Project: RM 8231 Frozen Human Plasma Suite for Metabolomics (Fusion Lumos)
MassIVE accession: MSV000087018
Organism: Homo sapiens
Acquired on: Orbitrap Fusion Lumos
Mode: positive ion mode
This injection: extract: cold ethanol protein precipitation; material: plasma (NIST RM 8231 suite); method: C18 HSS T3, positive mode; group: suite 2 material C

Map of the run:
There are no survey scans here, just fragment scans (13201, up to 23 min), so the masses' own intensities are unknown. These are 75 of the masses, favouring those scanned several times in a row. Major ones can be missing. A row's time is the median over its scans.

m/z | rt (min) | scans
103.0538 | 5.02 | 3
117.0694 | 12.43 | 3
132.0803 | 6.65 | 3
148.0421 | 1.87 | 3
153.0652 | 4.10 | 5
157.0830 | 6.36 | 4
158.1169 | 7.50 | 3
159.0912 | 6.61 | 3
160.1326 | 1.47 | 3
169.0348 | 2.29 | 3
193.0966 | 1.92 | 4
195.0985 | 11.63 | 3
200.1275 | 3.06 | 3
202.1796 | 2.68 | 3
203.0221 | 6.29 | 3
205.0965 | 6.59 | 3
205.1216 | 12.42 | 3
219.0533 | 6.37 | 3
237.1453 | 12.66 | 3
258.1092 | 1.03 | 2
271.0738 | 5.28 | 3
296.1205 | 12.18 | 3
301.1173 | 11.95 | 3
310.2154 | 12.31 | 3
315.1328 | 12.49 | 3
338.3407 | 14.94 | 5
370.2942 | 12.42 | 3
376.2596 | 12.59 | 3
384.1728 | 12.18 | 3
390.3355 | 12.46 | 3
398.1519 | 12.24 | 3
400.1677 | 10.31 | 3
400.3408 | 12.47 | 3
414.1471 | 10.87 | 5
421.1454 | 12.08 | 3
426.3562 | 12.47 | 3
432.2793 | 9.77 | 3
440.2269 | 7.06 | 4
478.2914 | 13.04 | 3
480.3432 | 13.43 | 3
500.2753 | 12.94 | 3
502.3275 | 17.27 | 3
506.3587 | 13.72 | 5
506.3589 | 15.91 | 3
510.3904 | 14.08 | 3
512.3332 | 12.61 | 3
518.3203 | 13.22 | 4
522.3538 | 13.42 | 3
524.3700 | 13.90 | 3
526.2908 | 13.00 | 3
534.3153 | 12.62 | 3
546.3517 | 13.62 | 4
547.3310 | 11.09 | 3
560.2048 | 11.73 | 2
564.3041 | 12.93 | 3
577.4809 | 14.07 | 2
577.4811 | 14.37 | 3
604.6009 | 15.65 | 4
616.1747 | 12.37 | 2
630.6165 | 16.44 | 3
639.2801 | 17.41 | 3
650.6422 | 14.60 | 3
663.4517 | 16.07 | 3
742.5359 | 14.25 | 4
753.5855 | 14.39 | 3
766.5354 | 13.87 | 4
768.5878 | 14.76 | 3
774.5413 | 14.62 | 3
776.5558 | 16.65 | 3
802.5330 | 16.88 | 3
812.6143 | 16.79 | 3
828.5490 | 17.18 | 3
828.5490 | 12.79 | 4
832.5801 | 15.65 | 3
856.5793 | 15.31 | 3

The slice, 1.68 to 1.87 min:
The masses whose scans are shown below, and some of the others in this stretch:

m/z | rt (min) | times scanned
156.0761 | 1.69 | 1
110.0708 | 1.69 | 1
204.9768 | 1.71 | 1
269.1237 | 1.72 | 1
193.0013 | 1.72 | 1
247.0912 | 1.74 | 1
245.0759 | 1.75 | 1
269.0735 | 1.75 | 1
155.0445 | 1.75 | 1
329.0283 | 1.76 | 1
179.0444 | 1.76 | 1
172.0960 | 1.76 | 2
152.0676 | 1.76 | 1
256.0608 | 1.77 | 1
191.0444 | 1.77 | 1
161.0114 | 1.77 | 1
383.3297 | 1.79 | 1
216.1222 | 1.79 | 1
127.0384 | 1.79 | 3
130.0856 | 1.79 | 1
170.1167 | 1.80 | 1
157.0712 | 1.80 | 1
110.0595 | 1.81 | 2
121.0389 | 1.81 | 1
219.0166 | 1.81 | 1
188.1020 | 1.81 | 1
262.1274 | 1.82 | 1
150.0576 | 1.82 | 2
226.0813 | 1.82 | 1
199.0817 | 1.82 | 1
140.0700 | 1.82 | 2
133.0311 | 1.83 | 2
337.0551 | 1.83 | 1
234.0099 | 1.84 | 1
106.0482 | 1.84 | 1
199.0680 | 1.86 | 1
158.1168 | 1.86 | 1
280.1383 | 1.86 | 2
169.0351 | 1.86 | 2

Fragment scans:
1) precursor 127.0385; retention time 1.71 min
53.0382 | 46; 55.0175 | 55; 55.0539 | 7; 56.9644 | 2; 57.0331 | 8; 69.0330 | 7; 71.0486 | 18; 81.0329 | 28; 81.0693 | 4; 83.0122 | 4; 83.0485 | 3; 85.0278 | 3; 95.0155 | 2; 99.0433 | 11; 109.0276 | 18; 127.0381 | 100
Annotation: Ion formula C6H7O3+; adduct and structure open. Estimated probability 0.99.
Fragment ions: m/z 53.0382 C4H5+ loss of C2H2O3; m/z 55.0175 C3H3O+ loss of C3H4O2; m/z 55.0539 C4H7+ loss of C2O3; m/z 57.0331 C3H5O+ loss of C3H2O2; m/z 69.0330 C4H5O+ loss of C2H2O2; m/z 71.0486 C4H7O+ loss of C2O2; m/z 81.0329 C5H5O+ loss of CH2O2; m/z 83.0122 C4H3O2+ loss of C2H4O; m/z 83.0485 C5H7O+ loss of CO2; m/z 85.0278 C4H5O2+ loss of C2H2O; m/z 99.0433 C5H7O2+ loss of CO; m/z 109.0276 C6H5O2+ loss of H2O; m/z 127.0381 C6H7O3+ (precursor)

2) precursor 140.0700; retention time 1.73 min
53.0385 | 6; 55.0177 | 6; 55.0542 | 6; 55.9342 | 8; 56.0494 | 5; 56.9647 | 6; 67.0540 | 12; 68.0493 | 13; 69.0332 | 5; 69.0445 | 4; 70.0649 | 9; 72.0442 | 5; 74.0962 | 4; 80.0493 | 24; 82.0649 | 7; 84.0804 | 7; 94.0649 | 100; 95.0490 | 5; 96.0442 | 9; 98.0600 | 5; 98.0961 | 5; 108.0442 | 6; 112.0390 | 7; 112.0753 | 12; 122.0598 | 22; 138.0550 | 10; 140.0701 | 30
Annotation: Ion formula C7H10NO2+; adduct and structure open. Estimated probability 1.00.
Chance of each structure: deferiprone, Cc1c(O)c(=O)ccn1C as [M+H]+: 7%; 5-(hydroxymethyl)-1-methylpyrrole-2-carbaldehyde, Cn1c(C=O)ccc1CO as [M+H]+: 6%; 1,4-dimethylpyridin-1-ium-2,3-diol, Cc1cc[n+](C)c(O)c1O as [M+H]+: 3%; none of these: 84%
Fragment ions: m/z 53.0385 C4H5+ loss of C3H5NO2; m/z 55.0177 C3H3O+ loss of C4H7NO; m/z 55.0542 C4H7+ loss of C3H3NO2; m/z 56.0494 C3H6N+ loss of C4H4O2; m/z 67.0540 C5H7+ loss of C2H3NO2; m/z 68.0493 C4H6N+ loss of C3H4O2; m/z 69.0332 C4H5O+ loss of C3H5NO; m/z 70.0649 C4H8N+ loss of C3H2O2; m/z 72.0442 C3H6NO+ loss of C4H4O; m/z 80.0493 C5H6N+ loss of C2H4O2; m/z 82.0649 C5H8N+ loss of C2H2O2; m/z 84.0804 C5H10N+ loss of C2O2; m/z 94.0649 C6H8N+ loss of CH2O2; m/z 95.0490 C6H7O+ loss of CH3NO; m/z 96.0442 C5H6NO+ loss of C2H4O; m/z 98.0600 C5H8NO+ loss of C2H2O; m/z 108.0442 C6H6NO+ loss of CH4O; m/z 112.0390 C5H6NO2+ loss of C2H4; m/z 112.0753 C6H10NO+ loss of CO; m/z 122.0598 C7H8NO+ loss of H2O; m/z 140.0701 C7H10NO2+ (precursor)

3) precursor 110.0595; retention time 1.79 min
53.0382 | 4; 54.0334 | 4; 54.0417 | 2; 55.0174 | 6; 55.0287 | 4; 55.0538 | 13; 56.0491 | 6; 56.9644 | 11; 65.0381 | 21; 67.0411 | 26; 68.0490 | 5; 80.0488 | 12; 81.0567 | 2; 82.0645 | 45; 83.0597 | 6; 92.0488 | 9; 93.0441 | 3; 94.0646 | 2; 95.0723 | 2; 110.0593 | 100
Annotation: Ion formula C6H8NO+; adduct and structure open. Estimated probability 1.00.
Fragment ions: m/z 53.0382 C4H5+ loss of C2H3NO; m/z 54.0334 C3H4N+ loss of C3H4O; m/z 55.0174 C3H3O+ loss of C3H5N; m/z 55.0538 C4H7+ loss of C2HNO; m/z 56.0491 C3H6N+ loss of C3H2O; m/z 65.0381 C5H5+ loss of CH3NO; m/z 68.0490 C4H6N+ loss of C2H2O; m/z 80.0488 C5H6N+ loss of CH2O; m/z 82.0645 C5H8N+ loss of CO; m/z 92.0488 C6H6N+ loss of H2O; m/z 110.0593 C6H8NO+ (precursor)

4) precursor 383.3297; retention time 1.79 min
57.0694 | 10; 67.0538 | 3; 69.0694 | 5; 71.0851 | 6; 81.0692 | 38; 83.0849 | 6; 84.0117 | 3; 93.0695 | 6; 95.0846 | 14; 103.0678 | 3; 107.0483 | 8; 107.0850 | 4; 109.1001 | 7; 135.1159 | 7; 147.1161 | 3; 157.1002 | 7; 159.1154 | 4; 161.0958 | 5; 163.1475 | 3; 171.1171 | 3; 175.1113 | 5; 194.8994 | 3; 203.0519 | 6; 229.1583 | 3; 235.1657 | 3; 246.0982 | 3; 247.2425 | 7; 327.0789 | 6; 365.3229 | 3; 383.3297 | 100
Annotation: Ion formula C27H43O+; adduct and structure open. Estimated probability 1.00. Likely class: Steroids and steroid derivatives.
Chance of each structure for C27H42O [M+H]+: 3,5-cholestadien-7-one, CC(C)CCCC(C)C1CCC2C3C(=O)C=C4C=CCCC4(C)C3CCC12C: 30%; CC(C)CCCC(C)C1CCC2C3=CC=C4CC(=O)CCC4(C)C3CCC21C: 13%; CC(C)CCCC(C)C1CCC2C3C(C=O)=C4C=CCCC4(C)C3CCC12C: 9%; CC(C)CCCC(C)C1CCC2C3=CC(=O)C45CC4CCC5(C)C3CCC21C: 3%; none of these: 45%
Fragment ions: m/z 57.0694 C4H9+; m/z 67.0538 C5H7+; m/z 69.0694 C5H9+; m/z 71.0851 C5H11+; m/z 81.0692 C6H9+; m/z 83.0849 C6H11+; m/z 93.0695 C7H9+; m/z 95.0846 C7H11+; m/z 107.0483 C7H7O+; m/z 107.0850 C8H11+; m/z 109.1001 C8H13+; m/z 135.1159 C10H15+; m/z 147.1161 C11H15+; m/z 157.1002 C12H13+; m/z 159.1154 C12H15+; m/z 161.0958 C11H13O+; m/z 163.1475 C12H19+; m/z 175.1113 C12H15O+; m/z 383.3297 C27H43O+ (precursor)

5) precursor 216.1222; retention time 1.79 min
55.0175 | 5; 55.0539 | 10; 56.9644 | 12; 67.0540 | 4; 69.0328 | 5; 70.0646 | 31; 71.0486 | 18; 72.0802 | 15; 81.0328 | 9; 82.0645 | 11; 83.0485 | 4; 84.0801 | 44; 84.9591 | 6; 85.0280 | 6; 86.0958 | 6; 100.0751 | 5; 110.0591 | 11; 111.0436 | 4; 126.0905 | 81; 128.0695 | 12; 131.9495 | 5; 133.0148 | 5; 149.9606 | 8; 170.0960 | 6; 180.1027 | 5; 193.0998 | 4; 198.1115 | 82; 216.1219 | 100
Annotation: Ion formula C10H18NO4+; adduct and structure open. Estimated probability 1.00.
Fragment ions: m/z 55.0175 C3H3O+; m/z 55.0539 C4H7+; m/z 67.0540 C5H7+; m/z 69.0328 C4H5O+; m/z 70.0646 C4H8N+; m/z 71.0486 C4H7O+; m/z 72.0802 C4H10N+; m/z 81.0328 C5H5O+; m/z 82.0645 C5H8N+; m/z 83.0485 C5H7O+; m/z 84.0801 C5H10N+; m/z 85.0280 C4H5O2+; m/z 86.0958 C5H12N+; m/z 100.0751 C5H10NO+; m/z 110.0591 C6H8NO+; m/z 111.0436 C6H7O2+; m/z 126.0905 C7H12NO+ loss of C3H6O3; m/z 128.0695 C6H10NO2+ loss of C4H8O2; m/z 198.1115 C10H16NO3+ loss of H2O; m/z 216.1219 C10H18NO4+ (precursor)

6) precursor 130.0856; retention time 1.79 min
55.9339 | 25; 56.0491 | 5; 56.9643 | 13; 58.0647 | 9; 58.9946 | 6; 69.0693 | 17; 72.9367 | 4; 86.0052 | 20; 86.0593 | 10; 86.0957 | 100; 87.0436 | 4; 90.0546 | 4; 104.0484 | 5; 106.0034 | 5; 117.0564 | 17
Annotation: Ion formula C6H12NO2+; adduct and structure open. Possibly formed in the source. Estimated probability 0.97.
Fragment ions: m/z 56.0491 C3H6N+ loss of C3H6O2; m/z 58.0647 C3H8N+ loss of C3H4O2; m/z 69.0693 C5H9+ loss of CH3NO2; m/z 86.0593 C4H8NO+ loss of C2H4O; m/z 86.0957 C5H12N+ loss of CO2; m/z 87.0436 C4H7O2+ loss of C2H5N; m/z 90.0546 C3H8NO2+ loss of C3H4

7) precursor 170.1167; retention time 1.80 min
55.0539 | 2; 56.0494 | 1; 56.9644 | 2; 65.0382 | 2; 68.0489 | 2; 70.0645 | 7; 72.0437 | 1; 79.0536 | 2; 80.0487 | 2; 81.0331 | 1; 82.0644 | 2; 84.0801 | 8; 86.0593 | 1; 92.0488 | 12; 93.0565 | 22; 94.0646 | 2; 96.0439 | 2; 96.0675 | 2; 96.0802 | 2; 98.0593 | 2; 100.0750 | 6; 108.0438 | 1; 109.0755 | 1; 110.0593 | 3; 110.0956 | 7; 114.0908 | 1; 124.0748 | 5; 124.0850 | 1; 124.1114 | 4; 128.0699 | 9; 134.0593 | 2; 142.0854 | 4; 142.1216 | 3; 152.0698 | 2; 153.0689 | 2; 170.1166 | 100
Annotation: Ion formula C9H16NO2+; adduct and structure open. Estimated probability 0.99.
Fragment ions: m/z 55.0539 C4H7+; m/z 56.0494 C3H6N+; m/z 65.0382 C5H5+; m/z 68.0489 C4H6N+; m/z 70.0645 C4H8N+; m/z 72.0437 C3H6NO+ loss of C6H10O; m/z 79.0536 C6H7+ loss of C3H9NO2; m/z 80.0487 C5H6N+ loss of C4H10O2; m/z 81.0331 C5H5O+ loss of C4H11NO; m/z 82.0644 C5H8N+ loss of C4H8O2; m/z 84.0801 C5H10N+ loss of C4H6O2; m/z 86.0593 C4H8NO+ loss of C5H8O; m/z 92.0488 C6H6N+; m/z 93.0565 C6H7N+•; m/z 94.0646 C6H8N+ loss of C3H8O2; m/z 96.0439 C5H6NO+ loss of C4H10O; m/z 96.0802 C6H10N+ loss of C3H6O2; m/z 98.0593 C5H8NO+ loss of C4H8O; m/z 100.0750 C5H10NO+ loss of C4H6O; m/z 108.0438 C6H6NO+; m/z 110.0593 C6H8NO+ loss of C3H8O; m/z 110.0956 C7H12N+ loss of C2H4O2; m/z 114.0908 C6H12NO+ loss of C3H4O; m/z 124.0748 C7H10NO+ loss of C2H6O; m/z 124.1114 C8H14N+ loss of CH2O2; m/z 128.0699 C6H10NO2+ loss of C3H6; m/z 142.0854 C7H12NO2+ loss of C2H4; m/z 142.1216 C8H16NO+ loss of CO; m/z 170.1166 C9H16NO2+ (precursor)

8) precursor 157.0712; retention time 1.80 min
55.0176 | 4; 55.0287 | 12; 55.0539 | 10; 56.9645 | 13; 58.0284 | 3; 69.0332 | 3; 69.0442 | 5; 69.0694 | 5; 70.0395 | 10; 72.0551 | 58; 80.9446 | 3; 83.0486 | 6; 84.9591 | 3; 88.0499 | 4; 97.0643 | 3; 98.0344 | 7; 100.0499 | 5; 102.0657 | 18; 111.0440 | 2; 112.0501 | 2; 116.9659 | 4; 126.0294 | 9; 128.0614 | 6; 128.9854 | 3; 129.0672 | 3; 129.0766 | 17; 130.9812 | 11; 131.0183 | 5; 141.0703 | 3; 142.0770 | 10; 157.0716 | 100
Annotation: Ion formula C5H9N4O2+; adduct and structure open. Possibly formed in the source. Estimated probability 0.99.
Fragment ions: m/z 55.0176 C3H3O+; m/z 55.0287 C2H3N2+; m/z 58.0284 C2H4NO+ loss of C3H5N3O; m/z 69.0442 C3H5N2+ loss of C2H4N2O2; m/z 98.0344 C3H4N3O+ loss of C2H5NO; m/z 100.0499 C3H6N3O+ loss of C2H3NO; m/z 102.0657 C3H8N3O+ loss of C2HNO; m/z 112.0501 C4H6N3O+ loss of CH3NO; m/z 126.0294 C4H4N3O2+ loss of CH5N; m/z 129.0766 C4H9N4O+ loss of CO; m/z 157.0716 C5H9N4O2+ (precursor)

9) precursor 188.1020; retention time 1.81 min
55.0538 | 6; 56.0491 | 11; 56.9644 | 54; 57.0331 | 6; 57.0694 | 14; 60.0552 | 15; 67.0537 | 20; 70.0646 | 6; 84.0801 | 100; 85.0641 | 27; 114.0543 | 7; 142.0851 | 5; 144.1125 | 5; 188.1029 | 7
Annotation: Ion formula C7H14N3O3+; adduct and structure open. Estimated probability 0.95.
Fragment ions: m/z 55.0538 C4H7+; m/z 56.0491 C3H6N+; m/z 57.0331 C3H5O+; m/z 57.0694 C4H9+; m/z 67.0537 C5H7+; m/z 70.0646 C4H8N+; m/z 84.0801 C5H10N+; m/z 85.0641 C5H9O+; m/z 114.0543 C5H8NO2+ loss of C2H6N2O; m/z 144.1125 C6H14N3O+ loss of CO2; m/z 188.1029 C7H14N3O3+ (precursor)

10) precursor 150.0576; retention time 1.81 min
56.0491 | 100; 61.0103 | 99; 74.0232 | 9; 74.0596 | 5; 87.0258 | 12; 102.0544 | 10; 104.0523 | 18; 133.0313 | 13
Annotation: Methionine, C5H11NO2S, [M+H]+, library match (level 2). SMILES CSCCC(N)C(=O)O.
Fragment ions: m/z 56.0491 C3H6N+ loss of C2H6O2S; m/z 61.0103 C2H5S+ loss of C3H7NO2; m/z 74.0232 C2H4NO2+ loss of C3H8S; m/z 74.0596 C3H8NO+ loss of C2H4OS; m/z 87.0258 C4H7S+ loss of CH5NO2; m/z 102.0544 C4H8NO2+ loss of CH4S; m/z 104.0523 C4H10NS+ loss of CH2O2; m/z 133.0313 C5H9O2S+ loss of NH3

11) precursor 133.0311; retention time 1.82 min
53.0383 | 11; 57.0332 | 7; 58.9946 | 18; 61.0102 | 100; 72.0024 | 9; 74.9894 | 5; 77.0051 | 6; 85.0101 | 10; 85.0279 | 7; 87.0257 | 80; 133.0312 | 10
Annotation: Comes out with scan 10, and together they fit one molecule, C5H11NO2S, as [M+H]+ there and [M+H-NH3]+ here. So this ion is probably C5H9O2S+.
Chance of each structure for C5H8O2S [M+H]+: 3-methylsulfanyloxolan-2-one, CSC1CCOC1=O: 25%; none of these: 75%
Fragment ions: m/z 53.0383 C4H5+ loss of CH4O2S; m/z 57.0332 C3H5O+ loss of C2H4OS; m/z 58.9946 C2H3S+ loss of C3H6O2; m/z 61.0102 C2H5S+ loss of C3H4O2; m/z 74.9894 C2H3OS+ loss of C3H6O; m/z 77.0051 C2H5OS+ loss of C3H4O; m/z 85.0101 C4H5S+ loss of CH4O2; m/z 85.0279 C4H5O2+ loss of CH4S; m/z 87.0257 C4H7S+ loss of CH2O2; m/z 133.0312 C5H9O2S+ (precursor)

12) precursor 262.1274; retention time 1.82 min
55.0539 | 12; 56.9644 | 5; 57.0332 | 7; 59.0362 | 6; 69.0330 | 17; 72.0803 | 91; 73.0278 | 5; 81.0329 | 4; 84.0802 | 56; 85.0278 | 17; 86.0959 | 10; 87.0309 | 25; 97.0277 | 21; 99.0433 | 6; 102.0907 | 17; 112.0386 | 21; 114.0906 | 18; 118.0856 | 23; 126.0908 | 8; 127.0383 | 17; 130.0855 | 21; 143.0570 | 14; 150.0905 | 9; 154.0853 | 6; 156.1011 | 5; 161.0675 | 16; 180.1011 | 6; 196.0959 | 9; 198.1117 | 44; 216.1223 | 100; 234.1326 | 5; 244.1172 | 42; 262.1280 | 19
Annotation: Ion formula C11H20NO6+; adduct and structure open. Estimated probability 1.00.
Chance of each structure for C11H21NO7 [M+H-H2O]+: N-(1-Deoxy-1-fructosyl)valine, CC(C)C(NCC1(O)OC(CO)C(O)C1O)C(=O)O: 16%; CC(C)C(NCC(=O)C(O)C(O)C(O)CO)C(=O)O: 10%; N-(1-deoxy-fructopyranos-1-yl)-valine betaine, CC(C)C(NCC1(O)OCC(O)C(O)C1O)C(=O)O: 4%; none of these: 70%
Fragment ions: m/z 55.0539 C4H7+; m/z 57.0332 C3H5O+; m/z 69.0330 C4H5O+; m/z 72.0803 C4H10N+; m/z 73.0278 C3H5O2+; m/z 81.0329 C5H5O+; m/z 84.0802 C5H10N+; m/z 85.0278 C4H5O2+; m/z 86.0959 C5H12N+; m/z 97.0277 C5H5O2+; m/z 99.0433 C5H7O2+; m/z 102.0907 C5H12NO+; m/z 112.0386 C5H6NO2+; m/z 114.0906 C6H12NO+; m/z 118.0856 C5H12NO2+; m/z 126.0908 C7H12NO+; m/z 127.0383 C6H7O3+; m/z 130.0855 C6H12NO2+; m/z 150.0905 C9H12NO+; m/z 154.0853 C8H12NO2+; m/z 156.1011 C8H14NO2+; m/z 180.1011 C10H14NO2+; m/z 196.0959 C10H14NO3+; m/z 198.1117 C10H16NO3+ loss of CH2O2 + H2O; m/z 216.1223 C10H18NO4+ loss of CH2O2; m/z 234.1326 C10H20NO5+ loss of CO; m/z 244.1172 C11H18NO5+ loss of H2O; m/z 262.1280 C11H20NO6+ (precursor)

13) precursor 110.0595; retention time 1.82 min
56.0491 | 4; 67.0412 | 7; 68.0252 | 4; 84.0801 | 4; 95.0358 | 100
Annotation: Ion formula C6H8NO+; adduct and structure open. Estimated probability 0.98.
Fragment ions: m/z 56.0491 C3H6N+ loss of C3H2O; m/z 95.0358 C5H5NO+•

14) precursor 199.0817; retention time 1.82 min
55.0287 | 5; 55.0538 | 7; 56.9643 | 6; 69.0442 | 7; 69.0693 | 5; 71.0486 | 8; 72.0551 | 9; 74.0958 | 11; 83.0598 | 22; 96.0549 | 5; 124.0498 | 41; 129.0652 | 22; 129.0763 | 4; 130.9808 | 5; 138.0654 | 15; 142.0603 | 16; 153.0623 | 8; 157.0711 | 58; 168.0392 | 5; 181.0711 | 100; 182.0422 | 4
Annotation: Likely formula C7H10N4O3 ([M+H]+, ion C7H11N4O3+). Estimated probability 0.93.
Fragment ions: m/z 55.0287 C2H3N2+; m/z 55.0538 C4H7+; m/z 69.0442 C3H5N2+; m/z 69.0693 C5H9+; m/z 71.0486 C4H7O+; m/z 83.0598 C4H7N2+; m/z 96.0549 C4H6N3+; m/z 124.0498 C5H6N3O+ loss of C2H5NO2; m/z 129.0652 C5H9N2O2+ loss of C2H2N2O; m/z 129.0763 C4H9N4O+ loss of C3H2O2; m/z 138.0654 C6H8N3O+ loss of CH3NO2; m/z 142.0603 C5H8N3O2+ loss of C2H3NO; m/z 157.0711 C5H9N4O2+ loss of C2H2O; m/z 168.0392 C6H6N3O3+ loss of CH5N; m/z 181.0711 C7H9N4O2+ loss of H2O

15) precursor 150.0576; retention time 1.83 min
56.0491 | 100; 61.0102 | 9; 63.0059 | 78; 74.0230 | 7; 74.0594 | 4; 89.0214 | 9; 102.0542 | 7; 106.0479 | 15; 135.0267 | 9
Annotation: Methionine, CSCCC(N)C(=O)O; C5H11NO2S, [M+H]+. No standard was run. Estimated probability 0.91. Likely class: Carboxylic acids and derivatives.
Chance of each structure for C5H11NO2S [M+H]+: Methionine, CSCCC(N)C(=O)O: 91%; none of these: 9%
Fragment ions: m/z 56.0491 C3H6N+ loss of C2H6O2S; m/z 61.0102 C2H5S+ loss of C3H7NO2; m/z 74.0230 C2H4NO2+ loss of C3H8S; m/z 74.0594 C3H8NO+ loss of C2H4OS; m/z 102.0542 C4H8NO2+ loss of CH4S

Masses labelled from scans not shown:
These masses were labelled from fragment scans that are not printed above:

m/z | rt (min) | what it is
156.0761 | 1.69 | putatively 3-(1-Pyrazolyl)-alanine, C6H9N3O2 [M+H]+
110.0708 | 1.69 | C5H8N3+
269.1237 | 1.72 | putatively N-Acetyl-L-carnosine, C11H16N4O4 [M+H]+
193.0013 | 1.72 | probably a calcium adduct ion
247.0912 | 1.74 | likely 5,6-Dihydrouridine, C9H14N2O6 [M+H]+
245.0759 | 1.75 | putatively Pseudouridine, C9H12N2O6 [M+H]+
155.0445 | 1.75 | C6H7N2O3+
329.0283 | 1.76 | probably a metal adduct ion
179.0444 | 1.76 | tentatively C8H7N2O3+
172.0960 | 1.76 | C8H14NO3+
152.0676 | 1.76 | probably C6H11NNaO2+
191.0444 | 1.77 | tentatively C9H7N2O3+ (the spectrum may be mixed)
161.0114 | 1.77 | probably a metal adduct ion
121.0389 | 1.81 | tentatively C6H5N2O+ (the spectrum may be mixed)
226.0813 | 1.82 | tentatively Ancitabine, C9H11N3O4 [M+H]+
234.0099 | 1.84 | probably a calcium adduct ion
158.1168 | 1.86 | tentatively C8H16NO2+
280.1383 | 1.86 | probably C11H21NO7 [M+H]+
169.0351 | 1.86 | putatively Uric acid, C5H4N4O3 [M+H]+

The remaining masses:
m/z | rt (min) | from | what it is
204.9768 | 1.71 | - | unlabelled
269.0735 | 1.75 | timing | probably [M+Na]+ of the molecule that gives 247.0912 (likely 5,6-Dihydrouridine)
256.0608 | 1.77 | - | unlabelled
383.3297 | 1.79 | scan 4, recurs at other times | C27H43O+ (perhaps background, or a peak's tail)
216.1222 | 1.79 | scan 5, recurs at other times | C10H18NO4+ (perhaps background, or a peak's tail)
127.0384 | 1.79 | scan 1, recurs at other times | C6H7O3+ (perhaps background, or a peak's tail)
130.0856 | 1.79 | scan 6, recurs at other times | C6H12NO2+ (perhaps background, or a peak's tail)
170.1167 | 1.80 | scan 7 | C9H16NO2+
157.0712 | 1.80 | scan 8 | C5H9N4O2+
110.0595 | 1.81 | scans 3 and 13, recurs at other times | C6H8NO+ (perhaps background, or a peak's tail)
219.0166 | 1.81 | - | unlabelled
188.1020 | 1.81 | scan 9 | C7H14N3O3+
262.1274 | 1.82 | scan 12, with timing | probably [M+H-H2O]+ of the molecule that gives 280.1383 (C11H21NO7)
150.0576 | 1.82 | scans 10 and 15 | putatively Methionine, C5H11NO2S [M+H]+
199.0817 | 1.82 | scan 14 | probably C7H10N4O3 [M+H]+
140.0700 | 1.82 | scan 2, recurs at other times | C7H10NO2+ (perhaps background, or a peak's tail)
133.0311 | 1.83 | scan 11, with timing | probably [M+H-NH3]+ of the molecule that gives 150.0576 (putatively Methionine)
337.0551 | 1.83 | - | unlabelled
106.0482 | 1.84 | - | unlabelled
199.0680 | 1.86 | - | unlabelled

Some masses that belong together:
- At 1.74 min, 2 masses probably come from one molecule, likely 5,6-Dihydrouridine (C9H14N2O6): 247.0912 [M+H]+ and 269.0735 [M+Na]+.
- At 1.82 min, 2 masses probably come from one molecule, putatively Methionine (C5H11NO2S): 150.0576 [M+H]+ and 133.0311 [M+H-NH3]+.
- At 1.86 min, 2 masses probably come from one molecule, C11H21NO7: 280.1383 [M+H]+ and 262.1274 [M+H-H2O]+.